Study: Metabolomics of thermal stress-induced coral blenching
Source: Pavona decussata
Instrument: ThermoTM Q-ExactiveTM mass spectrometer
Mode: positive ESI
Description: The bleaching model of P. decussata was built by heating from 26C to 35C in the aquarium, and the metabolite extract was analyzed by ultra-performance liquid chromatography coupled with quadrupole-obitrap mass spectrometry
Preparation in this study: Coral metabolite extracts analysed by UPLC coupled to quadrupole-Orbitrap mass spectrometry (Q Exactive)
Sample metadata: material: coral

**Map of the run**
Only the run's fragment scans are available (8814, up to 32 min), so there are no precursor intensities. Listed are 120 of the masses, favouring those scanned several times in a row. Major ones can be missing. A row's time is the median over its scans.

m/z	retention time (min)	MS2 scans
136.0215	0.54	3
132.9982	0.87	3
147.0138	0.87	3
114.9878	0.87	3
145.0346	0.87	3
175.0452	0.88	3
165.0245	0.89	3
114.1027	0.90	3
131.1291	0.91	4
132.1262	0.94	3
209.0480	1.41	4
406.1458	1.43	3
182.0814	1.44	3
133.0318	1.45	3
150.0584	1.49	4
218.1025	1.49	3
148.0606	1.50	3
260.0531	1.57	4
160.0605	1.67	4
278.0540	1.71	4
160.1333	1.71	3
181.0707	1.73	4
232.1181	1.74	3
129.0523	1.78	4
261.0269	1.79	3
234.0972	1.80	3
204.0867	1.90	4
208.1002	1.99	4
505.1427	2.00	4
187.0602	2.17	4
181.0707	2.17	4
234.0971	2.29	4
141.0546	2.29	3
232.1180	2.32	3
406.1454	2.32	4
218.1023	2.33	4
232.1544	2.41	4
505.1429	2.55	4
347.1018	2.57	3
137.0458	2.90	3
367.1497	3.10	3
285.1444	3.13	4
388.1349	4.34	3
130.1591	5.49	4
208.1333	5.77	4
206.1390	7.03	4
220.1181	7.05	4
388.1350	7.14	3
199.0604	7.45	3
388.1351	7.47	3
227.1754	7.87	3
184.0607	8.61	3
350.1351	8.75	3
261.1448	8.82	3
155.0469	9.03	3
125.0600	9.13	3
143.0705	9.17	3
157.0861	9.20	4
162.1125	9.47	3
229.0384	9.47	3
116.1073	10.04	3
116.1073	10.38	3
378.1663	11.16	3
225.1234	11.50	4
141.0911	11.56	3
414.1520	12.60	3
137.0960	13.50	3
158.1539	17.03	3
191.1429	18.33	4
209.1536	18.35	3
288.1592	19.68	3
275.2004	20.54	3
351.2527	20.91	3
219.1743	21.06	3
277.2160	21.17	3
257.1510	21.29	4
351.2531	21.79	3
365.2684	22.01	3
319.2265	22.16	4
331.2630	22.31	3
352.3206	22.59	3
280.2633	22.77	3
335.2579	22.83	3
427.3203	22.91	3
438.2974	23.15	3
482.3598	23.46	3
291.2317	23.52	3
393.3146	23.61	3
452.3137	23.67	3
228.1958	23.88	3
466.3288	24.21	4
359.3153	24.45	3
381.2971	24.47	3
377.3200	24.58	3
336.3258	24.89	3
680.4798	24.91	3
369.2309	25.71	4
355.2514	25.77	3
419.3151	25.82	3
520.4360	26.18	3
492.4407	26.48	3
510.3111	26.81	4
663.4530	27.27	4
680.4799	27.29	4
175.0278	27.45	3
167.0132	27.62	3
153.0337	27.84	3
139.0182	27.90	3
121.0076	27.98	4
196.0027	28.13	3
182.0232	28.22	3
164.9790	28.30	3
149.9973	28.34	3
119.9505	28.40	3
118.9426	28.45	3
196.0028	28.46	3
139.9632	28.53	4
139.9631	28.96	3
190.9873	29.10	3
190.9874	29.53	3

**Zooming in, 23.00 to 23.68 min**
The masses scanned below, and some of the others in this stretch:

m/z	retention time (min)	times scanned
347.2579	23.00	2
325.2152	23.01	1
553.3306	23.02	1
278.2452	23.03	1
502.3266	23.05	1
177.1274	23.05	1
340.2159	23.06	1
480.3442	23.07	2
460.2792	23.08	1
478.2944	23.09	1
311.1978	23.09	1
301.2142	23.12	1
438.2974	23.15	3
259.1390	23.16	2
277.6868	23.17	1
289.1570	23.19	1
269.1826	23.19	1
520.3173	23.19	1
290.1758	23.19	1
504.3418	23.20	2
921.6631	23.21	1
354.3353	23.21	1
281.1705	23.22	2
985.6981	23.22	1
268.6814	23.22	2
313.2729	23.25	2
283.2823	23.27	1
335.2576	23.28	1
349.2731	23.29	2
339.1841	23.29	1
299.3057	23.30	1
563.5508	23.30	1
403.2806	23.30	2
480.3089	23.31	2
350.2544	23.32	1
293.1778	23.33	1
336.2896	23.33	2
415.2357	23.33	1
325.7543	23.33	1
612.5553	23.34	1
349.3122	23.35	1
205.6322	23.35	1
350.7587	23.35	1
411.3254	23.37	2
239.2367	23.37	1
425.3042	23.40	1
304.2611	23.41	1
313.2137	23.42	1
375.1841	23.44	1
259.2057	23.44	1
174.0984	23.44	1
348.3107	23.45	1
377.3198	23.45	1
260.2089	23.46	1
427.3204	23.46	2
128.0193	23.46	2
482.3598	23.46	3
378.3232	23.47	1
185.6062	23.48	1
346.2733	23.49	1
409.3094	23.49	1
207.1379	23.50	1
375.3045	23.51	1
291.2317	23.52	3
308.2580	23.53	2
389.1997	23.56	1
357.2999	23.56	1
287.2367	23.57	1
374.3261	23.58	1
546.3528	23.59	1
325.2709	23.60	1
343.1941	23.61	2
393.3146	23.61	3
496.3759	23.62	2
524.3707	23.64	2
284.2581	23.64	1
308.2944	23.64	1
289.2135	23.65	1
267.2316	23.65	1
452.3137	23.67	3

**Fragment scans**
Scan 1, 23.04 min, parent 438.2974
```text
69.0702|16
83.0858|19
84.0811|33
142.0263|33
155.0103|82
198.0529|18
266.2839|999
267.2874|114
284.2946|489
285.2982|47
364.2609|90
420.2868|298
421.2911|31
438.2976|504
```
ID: LPE O-16:1, C21H44NO6P, [M+H]+ (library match). Double-bond position and branching are not determined.

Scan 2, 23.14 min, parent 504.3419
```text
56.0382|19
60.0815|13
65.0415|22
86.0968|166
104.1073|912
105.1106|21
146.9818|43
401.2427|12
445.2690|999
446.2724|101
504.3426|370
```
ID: Precursor loses C3H9N to 445.2690. A weak lead: LPC O-16:0, C24H52NO6P, [M+Na]+. (p = 0.64)

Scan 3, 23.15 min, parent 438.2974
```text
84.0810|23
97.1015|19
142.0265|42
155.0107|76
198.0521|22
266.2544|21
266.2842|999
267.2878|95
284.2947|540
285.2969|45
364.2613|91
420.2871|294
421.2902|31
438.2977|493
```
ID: LPE O-16:1, C21H44NO6P, [M+H]+ (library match). The chain is known only by its carbons and double bonds.

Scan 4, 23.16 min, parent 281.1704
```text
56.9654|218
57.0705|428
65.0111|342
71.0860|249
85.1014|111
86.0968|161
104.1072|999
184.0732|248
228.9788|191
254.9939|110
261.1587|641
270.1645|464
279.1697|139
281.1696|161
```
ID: Small ions: 104.1072 C5H14NO+, 86.0968 C5H12N+, 85.1014 C6H13+, 71.0860 C5H11+, 57.0705 C4H9+. Commonly read as 104.1072 (choline), though other structures fit. No confident formula. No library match.

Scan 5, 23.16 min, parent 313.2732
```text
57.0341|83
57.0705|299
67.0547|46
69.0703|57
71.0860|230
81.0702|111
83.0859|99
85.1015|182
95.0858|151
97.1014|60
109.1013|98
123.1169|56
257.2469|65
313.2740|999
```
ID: Ion formula C19H37O3+; adduct and structure open. (p = 1.00) Likely class: Glycerolipids.

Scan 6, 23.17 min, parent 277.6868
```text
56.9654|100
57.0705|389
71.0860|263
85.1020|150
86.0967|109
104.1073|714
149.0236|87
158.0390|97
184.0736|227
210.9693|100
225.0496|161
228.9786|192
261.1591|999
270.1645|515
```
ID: Small ions: 71.0860 C5H11+, 57.0705 C4H9+. No confident formula. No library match.

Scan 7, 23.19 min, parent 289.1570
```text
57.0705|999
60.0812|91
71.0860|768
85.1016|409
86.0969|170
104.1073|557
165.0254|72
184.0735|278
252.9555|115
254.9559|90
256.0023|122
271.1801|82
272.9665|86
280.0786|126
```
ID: Small ions: 104.1073 C5H14NO+, 86.0969 C5H12N+, 85.1016 C6H13+, 71.0860 C5H11+, 57.0705 C4H9+. Commonly read as 104.1073 (choline), though other structures fit. Candidate ion formulas, none certain: C13H25N2O3S+, score 0.13. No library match.

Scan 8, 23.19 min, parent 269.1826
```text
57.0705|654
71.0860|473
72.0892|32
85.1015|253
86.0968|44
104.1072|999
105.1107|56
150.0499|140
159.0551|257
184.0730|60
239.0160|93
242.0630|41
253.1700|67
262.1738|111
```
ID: Small ions: 104.1072 C5H14NO+, 85.1015 C6H13+, 71.0860 C5H11+, 57.0705 C4H9+. Commonly read as 104.1072 (choline), though other structures fit. No confident formula. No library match.

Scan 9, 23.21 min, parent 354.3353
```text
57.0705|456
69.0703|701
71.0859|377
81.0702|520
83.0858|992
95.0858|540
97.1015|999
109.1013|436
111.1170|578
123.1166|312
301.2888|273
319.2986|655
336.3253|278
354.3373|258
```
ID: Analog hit: FA 22:1 amide | [M+H]+ | delta +15.9949 | +O. (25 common, 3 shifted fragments) That gives C22H43NO2 ([M+H]+). The scaffold is a hypothesis.

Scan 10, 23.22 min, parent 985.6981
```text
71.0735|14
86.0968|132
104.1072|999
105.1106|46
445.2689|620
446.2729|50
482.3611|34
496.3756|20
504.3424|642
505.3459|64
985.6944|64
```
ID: Comes out with scan 2, and together they fit one molecule, C24H52NO6P, as [M+Na]+ there and [2M+Na]+ here. So this ion is probably C48H104N2NaO12P2+.

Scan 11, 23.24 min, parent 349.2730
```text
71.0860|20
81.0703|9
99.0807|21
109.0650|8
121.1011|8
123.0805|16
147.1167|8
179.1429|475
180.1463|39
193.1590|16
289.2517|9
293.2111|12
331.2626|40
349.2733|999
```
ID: Ion C22H37O3+, likely [M+H]+ of C22H36O3; structure open. (p = 0.94).
Chance of each structure for C22H36O3 [M+H]+: 12,15-Epoxy-13,14-dimethyleicosa-10,12,14-trienoic acid, CCCCCc1oc(C=CCCCCCCCCC(=O)O)c(C)c1C: 50%; 10-(4-octylfuran-3-yl)dec-8-enoic acid, CCCCCCCCc1cocc1CC=CCCCCCCC(=O)O: 4%; other: 46%

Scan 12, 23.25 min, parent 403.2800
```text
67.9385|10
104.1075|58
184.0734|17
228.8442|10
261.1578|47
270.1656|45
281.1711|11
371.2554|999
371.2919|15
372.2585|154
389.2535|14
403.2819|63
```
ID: Precursor loses CH4O to 371.2554. Small ions: 104.1075 C5H14NO+. Candidate ion formulas, none certain: C20H39N2O6+, score 0.52. If right, neutral C20H38N2O6, [M+H]+. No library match.

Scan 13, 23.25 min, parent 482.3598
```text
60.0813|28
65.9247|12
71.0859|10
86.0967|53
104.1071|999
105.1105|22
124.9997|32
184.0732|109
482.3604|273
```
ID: [M+H]+ of LPC O-16:0, C24H52NO6P; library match, given at the level the spectrum supports. Branching and the place of the chain on the backbone are not determined.

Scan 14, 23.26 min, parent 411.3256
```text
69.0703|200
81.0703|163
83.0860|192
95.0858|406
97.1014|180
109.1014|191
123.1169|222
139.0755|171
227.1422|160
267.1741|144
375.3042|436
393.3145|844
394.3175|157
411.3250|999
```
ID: Ion formula C28H43O2+; adduct and structure open. (p = 0.98) Likely class: Steroids and steroid derivatives.

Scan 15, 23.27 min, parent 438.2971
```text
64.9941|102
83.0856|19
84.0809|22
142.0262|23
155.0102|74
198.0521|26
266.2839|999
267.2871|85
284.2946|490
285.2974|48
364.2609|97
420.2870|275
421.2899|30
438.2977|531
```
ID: Lipid LPE O-16:1 (C21H44NO6P, [M+H]+), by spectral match. Double-bond position and branching are not determined.

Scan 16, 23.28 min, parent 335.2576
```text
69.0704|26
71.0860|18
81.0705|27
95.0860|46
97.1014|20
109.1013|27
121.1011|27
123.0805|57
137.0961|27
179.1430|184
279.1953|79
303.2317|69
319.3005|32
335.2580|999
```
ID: Ion formula C21H35O3+; adduct and structure open. Possibly formed in the source. (p = 0.99)

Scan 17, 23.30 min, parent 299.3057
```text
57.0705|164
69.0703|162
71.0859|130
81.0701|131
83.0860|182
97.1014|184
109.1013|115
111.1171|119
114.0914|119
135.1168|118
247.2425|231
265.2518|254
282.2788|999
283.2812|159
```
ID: Ion C18H39N2O+, likely [M+H]+ of C18H38N2O; structure open. (p = 0.90) Likely class: Fatty Acyls.

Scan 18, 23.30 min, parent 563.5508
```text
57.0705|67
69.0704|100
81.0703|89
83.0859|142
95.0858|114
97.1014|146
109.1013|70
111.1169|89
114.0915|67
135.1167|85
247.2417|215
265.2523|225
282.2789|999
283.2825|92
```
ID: Ion formula C36H71N2O2+; adduct and structure open. (p = 1.00) Likely class: Fatty Acyls.

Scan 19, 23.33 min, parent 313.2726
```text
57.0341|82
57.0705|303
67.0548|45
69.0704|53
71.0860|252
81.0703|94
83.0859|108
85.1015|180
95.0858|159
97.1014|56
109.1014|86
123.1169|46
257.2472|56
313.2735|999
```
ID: Ion formula C19H37O3+; adduct and structure open. (p = 1.00)

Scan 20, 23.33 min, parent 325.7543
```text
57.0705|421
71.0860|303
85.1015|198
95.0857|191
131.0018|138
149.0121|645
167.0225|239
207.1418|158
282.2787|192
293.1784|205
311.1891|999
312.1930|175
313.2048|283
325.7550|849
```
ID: Small ions: 95.0857 C7H11+, 85.1015 C6H13+, 71.0860 C5H11+, 57.0705 C4H9+. No confident formula. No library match.

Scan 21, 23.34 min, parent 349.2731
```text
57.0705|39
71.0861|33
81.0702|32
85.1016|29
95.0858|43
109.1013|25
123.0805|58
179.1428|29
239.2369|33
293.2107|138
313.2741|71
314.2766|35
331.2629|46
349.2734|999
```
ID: Ion formula C22H37O3+; adduct and structure open. (p = 0.99)

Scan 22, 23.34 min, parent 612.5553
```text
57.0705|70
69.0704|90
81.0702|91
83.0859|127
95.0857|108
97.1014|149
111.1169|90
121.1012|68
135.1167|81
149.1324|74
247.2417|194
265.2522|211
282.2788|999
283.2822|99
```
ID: Best ion formula, uncertain: C37H74NO5+. (p = 0.83)

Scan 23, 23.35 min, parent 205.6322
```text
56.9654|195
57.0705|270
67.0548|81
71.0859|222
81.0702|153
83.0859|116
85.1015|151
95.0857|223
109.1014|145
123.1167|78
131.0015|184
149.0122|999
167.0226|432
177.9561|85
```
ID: No confident formula. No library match.

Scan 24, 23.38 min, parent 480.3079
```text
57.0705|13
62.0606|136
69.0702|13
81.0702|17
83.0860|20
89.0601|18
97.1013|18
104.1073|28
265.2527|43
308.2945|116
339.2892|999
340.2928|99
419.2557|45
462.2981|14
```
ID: Fragments are those of a lysophosphatidylethanolamine. Mass fits LPE 18:1, C23H46NO7P, as [M+H]+.

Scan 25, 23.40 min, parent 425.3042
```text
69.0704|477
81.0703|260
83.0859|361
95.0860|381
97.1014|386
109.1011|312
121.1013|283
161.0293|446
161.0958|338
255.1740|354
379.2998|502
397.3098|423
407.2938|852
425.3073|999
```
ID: Precursor loses H2O to 407.2938, CO to 397.3098, CH2O2 to 379.2998. Best ion formula, uncertain: C28H41O3+. (p = 0.86)

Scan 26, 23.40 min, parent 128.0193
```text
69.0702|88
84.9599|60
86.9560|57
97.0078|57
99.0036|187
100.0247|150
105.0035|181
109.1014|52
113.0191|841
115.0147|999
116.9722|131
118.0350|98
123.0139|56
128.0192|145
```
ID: Precursor loses CO to 100.0247. No confident formula. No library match.

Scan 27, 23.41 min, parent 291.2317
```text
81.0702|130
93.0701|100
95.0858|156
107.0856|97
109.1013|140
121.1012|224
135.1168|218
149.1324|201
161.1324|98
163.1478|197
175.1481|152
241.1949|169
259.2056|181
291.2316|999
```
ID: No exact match. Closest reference: FA 18:3;O ([M+H-H2O]+ 277.2162), shifted by +14.0157 (+CH2). (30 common, 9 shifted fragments) That gives C19H31O2+. Probably one more CH2 (methylated form or homolog); the site is not known. The scaffold is a hypothesis.

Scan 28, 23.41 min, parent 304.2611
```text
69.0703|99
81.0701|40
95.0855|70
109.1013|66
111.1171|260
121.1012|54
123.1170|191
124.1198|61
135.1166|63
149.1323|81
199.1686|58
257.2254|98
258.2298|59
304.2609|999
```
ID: A weak lead: FA 18:1 amide, C18H35NO, [M+Na]+. Another ion of the same compound would help confirm this. (p = 0.58)

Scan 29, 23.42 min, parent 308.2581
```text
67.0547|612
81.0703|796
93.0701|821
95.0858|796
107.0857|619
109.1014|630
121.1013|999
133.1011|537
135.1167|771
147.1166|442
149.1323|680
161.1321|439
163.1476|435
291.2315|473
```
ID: Ion formula C19H34NO2+; adduct and structure open. (p = 1.00)

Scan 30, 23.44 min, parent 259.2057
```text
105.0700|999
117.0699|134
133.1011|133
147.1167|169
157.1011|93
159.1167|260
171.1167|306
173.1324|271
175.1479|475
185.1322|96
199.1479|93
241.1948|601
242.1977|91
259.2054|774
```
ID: Ion formula C18H27O+; adduct and structure open. (p = 1.00) Likely class: Fatty Acyls.

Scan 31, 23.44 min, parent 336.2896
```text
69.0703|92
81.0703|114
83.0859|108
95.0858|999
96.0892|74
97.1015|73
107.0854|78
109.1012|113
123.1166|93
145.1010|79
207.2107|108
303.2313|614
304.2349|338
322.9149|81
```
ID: Ion formula C21H38NO2+; adduct and structure open. (p = 0.99)

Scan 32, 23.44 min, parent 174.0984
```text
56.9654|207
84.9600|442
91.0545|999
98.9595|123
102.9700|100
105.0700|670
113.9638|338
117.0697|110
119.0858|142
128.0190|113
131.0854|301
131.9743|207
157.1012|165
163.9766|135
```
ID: Small ions: 105.0700 C8H9+, 91.0545 C7H7+. Commonly read as 91.0545 (benzyl or tropylium), though other structures fit. No confident formula. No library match.

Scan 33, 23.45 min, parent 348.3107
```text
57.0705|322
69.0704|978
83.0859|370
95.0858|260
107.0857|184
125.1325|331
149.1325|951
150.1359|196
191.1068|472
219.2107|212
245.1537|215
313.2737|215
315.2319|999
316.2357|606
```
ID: Precursor loses H2O + NH3 to 313.2737. Best ion formula, uncertain: C19H42NO4+. (p = 0.79)

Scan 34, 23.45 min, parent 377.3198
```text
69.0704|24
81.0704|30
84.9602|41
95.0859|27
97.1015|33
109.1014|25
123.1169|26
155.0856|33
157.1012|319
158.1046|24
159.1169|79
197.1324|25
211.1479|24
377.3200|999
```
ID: Best ion formula, uncertain: C28H41+. (p = 0.66) Likely class: Steroids and steroid derivatives.

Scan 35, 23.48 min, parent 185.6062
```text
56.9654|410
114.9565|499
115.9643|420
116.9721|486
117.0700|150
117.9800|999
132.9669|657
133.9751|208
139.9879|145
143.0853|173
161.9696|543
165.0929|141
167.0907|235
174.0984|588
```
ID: No confident formula. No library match.

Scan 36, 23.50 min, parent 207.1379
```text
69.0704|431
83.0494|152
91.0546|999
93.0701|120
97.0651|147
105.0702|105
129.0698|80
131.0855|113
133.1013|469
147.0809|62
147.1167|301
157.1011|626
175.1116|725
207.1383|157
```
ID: Ion formula C13H19O2+; adduct and structure open. (p = 1.00)

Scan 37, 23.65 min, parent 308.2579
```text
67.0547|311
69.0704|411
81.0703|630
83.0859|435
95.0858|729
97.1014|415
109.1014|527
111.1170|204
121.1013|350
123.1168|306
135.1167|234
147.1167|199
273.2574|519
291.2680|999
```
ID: Best ion formula, uncertain: C19H34NO2+. (p = 0.59)

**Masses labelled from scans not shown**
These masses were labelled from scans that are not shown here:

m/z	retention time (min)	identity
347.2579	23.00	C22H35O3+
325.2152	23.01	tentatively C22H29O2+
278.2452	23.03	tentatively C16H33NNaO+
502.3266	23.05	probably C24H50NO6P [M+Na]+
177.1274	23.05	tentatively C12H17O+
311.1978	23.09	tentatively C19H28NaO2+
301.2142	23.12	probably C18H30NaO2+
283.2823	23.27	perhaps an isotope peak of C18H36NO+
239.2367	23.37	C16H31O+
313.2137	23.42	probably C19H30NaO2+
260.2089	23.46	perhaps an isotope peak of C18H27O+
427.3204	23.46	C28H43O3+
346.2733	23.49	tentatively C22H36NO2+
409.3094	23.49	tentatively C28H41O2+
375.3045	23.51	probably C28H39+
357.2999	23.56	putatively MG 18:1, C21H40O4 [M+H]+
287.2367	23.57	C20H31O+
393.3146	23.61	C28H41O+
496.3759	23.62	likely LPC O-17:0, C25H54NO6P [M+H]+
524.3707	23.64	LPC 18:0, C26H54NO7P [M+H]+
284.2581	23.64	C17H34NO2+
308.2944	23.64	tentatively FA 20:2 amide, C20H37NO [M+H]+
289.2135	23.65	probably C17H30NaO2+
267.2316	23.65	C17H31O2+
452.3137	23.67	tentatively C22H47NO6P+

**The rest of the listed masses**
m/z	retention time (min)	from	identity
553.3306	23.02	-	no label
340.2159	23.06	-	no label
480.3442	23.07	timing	probably [M+H]+ of the molecule that gives 502.3266 (C24H50NO6P)
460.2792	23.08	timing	probably [M+Na]+ of the molecule that gives 438.2974 (putatively LPE O-16:1)
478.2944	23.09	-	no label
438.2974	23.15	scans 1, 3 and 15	putatively LPE O-16:1, C21H44NO6P [M+H]+
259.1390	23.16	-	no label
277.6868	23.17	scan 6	no label
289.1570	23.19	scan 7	no label
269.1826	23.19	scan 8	no label
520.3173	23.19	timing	probably [M+K]+ of the molecule that gives 504.3418 (tentatively LPC O-16:0)
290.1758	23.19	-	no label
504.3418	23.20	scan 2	tentatively LPC O-16:0, C24H52NO6P [M+Na]+
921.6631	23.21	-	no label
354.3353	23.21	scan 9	probably C22H43NO2 [M+H]+
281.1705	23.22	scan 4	no label
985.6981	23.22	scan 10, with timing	probably [2M+Na]+ of the molecule that gives 504.3418 (tentatively LPC O-16:0)
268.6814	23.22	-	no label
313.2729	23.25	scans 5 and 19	C19H37O3+
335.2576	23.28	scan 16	C21H35O3+
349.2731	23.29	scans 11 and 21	probably C22H36O3 [M+H]+
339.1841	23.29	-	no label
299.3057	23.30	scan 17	probably C18H38N2O [M+H]+
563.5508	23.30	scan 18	C36H71N2O2+
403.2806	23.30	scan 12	no label
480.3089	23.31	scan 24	LPE 18:1, C23H46NO7P [M+H]+
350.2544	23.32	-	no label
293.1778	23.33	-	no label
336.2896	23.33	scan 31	C21H38NO2+
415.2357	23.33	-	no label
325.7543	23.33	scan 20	no label
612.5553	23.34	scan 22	tentatively C37H74NO5+
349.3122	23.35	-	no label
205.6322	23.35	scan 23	no label
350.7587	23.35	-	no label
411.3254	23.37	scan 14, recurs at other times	C28H43O2+ (perhaps background, or a peak's tail)
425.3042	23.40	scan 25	tentatively C28H41O3+
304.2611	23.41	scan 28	tentatively FA 18:1 amide, C18H35NO [M+Na]+, usually a lab contaminant
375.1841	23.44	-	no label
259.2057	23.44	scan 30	C18H27O+
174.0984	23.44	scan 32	no label
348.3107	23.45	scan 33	tentatively C19H42NO4+
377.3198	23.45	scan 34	tentatively C28H41+
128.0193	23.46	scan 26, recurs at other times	no label (perhaps background, or a peak's tail)
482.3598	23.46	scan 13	putatively LPC O-16:0, C24H52NO6P [M+H]+
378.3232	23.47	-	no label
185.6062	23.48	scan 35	no label
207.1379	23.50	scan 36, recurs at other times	C13H19O2+ (perhaps background, or a peak's tail)
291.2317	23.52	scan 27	C19H31O2+
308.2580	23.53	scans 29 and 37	C19H34NO2+
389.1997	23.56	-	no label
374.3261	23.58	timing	probably [M+NH4]+ of the molecule that gives 357.2999 (putatively MG 18:1)
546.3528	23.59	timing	probably [M+Na]+ of the molecule that gives 524.3707 (LPC 18:0)
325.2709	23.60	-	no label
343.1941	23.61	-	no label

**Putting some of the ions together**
- At 23.05 min, 2 masses probably come from one molecule, C24H50NO6P: 502.3266 [M+Na]+ and 480.3442 [M+H]+.
- At 23.15 min, 2 masses probably come from one molecule, putatively LPE O-16:1 (C21H44NO6P): 438.2974 [M+H]+ and 460.2792 [M+Na]+.
- At 23.20 min, 3 masses probably come from one molecule, tentatively LPC O-16:0 (C24H52NO6P): 504.3418 [M+Na]+, 520.3173 [M+K]+ and 985.6981 [2M+Na]+.
- At 23.56 min, 2 masses probably come from one molecule, putatively MG 18:1 (C21H40O4): 357.2999 [M+H]+ and 374.3261 [M+NH4]+.
- At 23.64 min, 2 masses probably come from one molecule, LPC 18:0 (C26H54NO7P): 524.3707 [M+H]+ and 546.3528 [M+Na]+.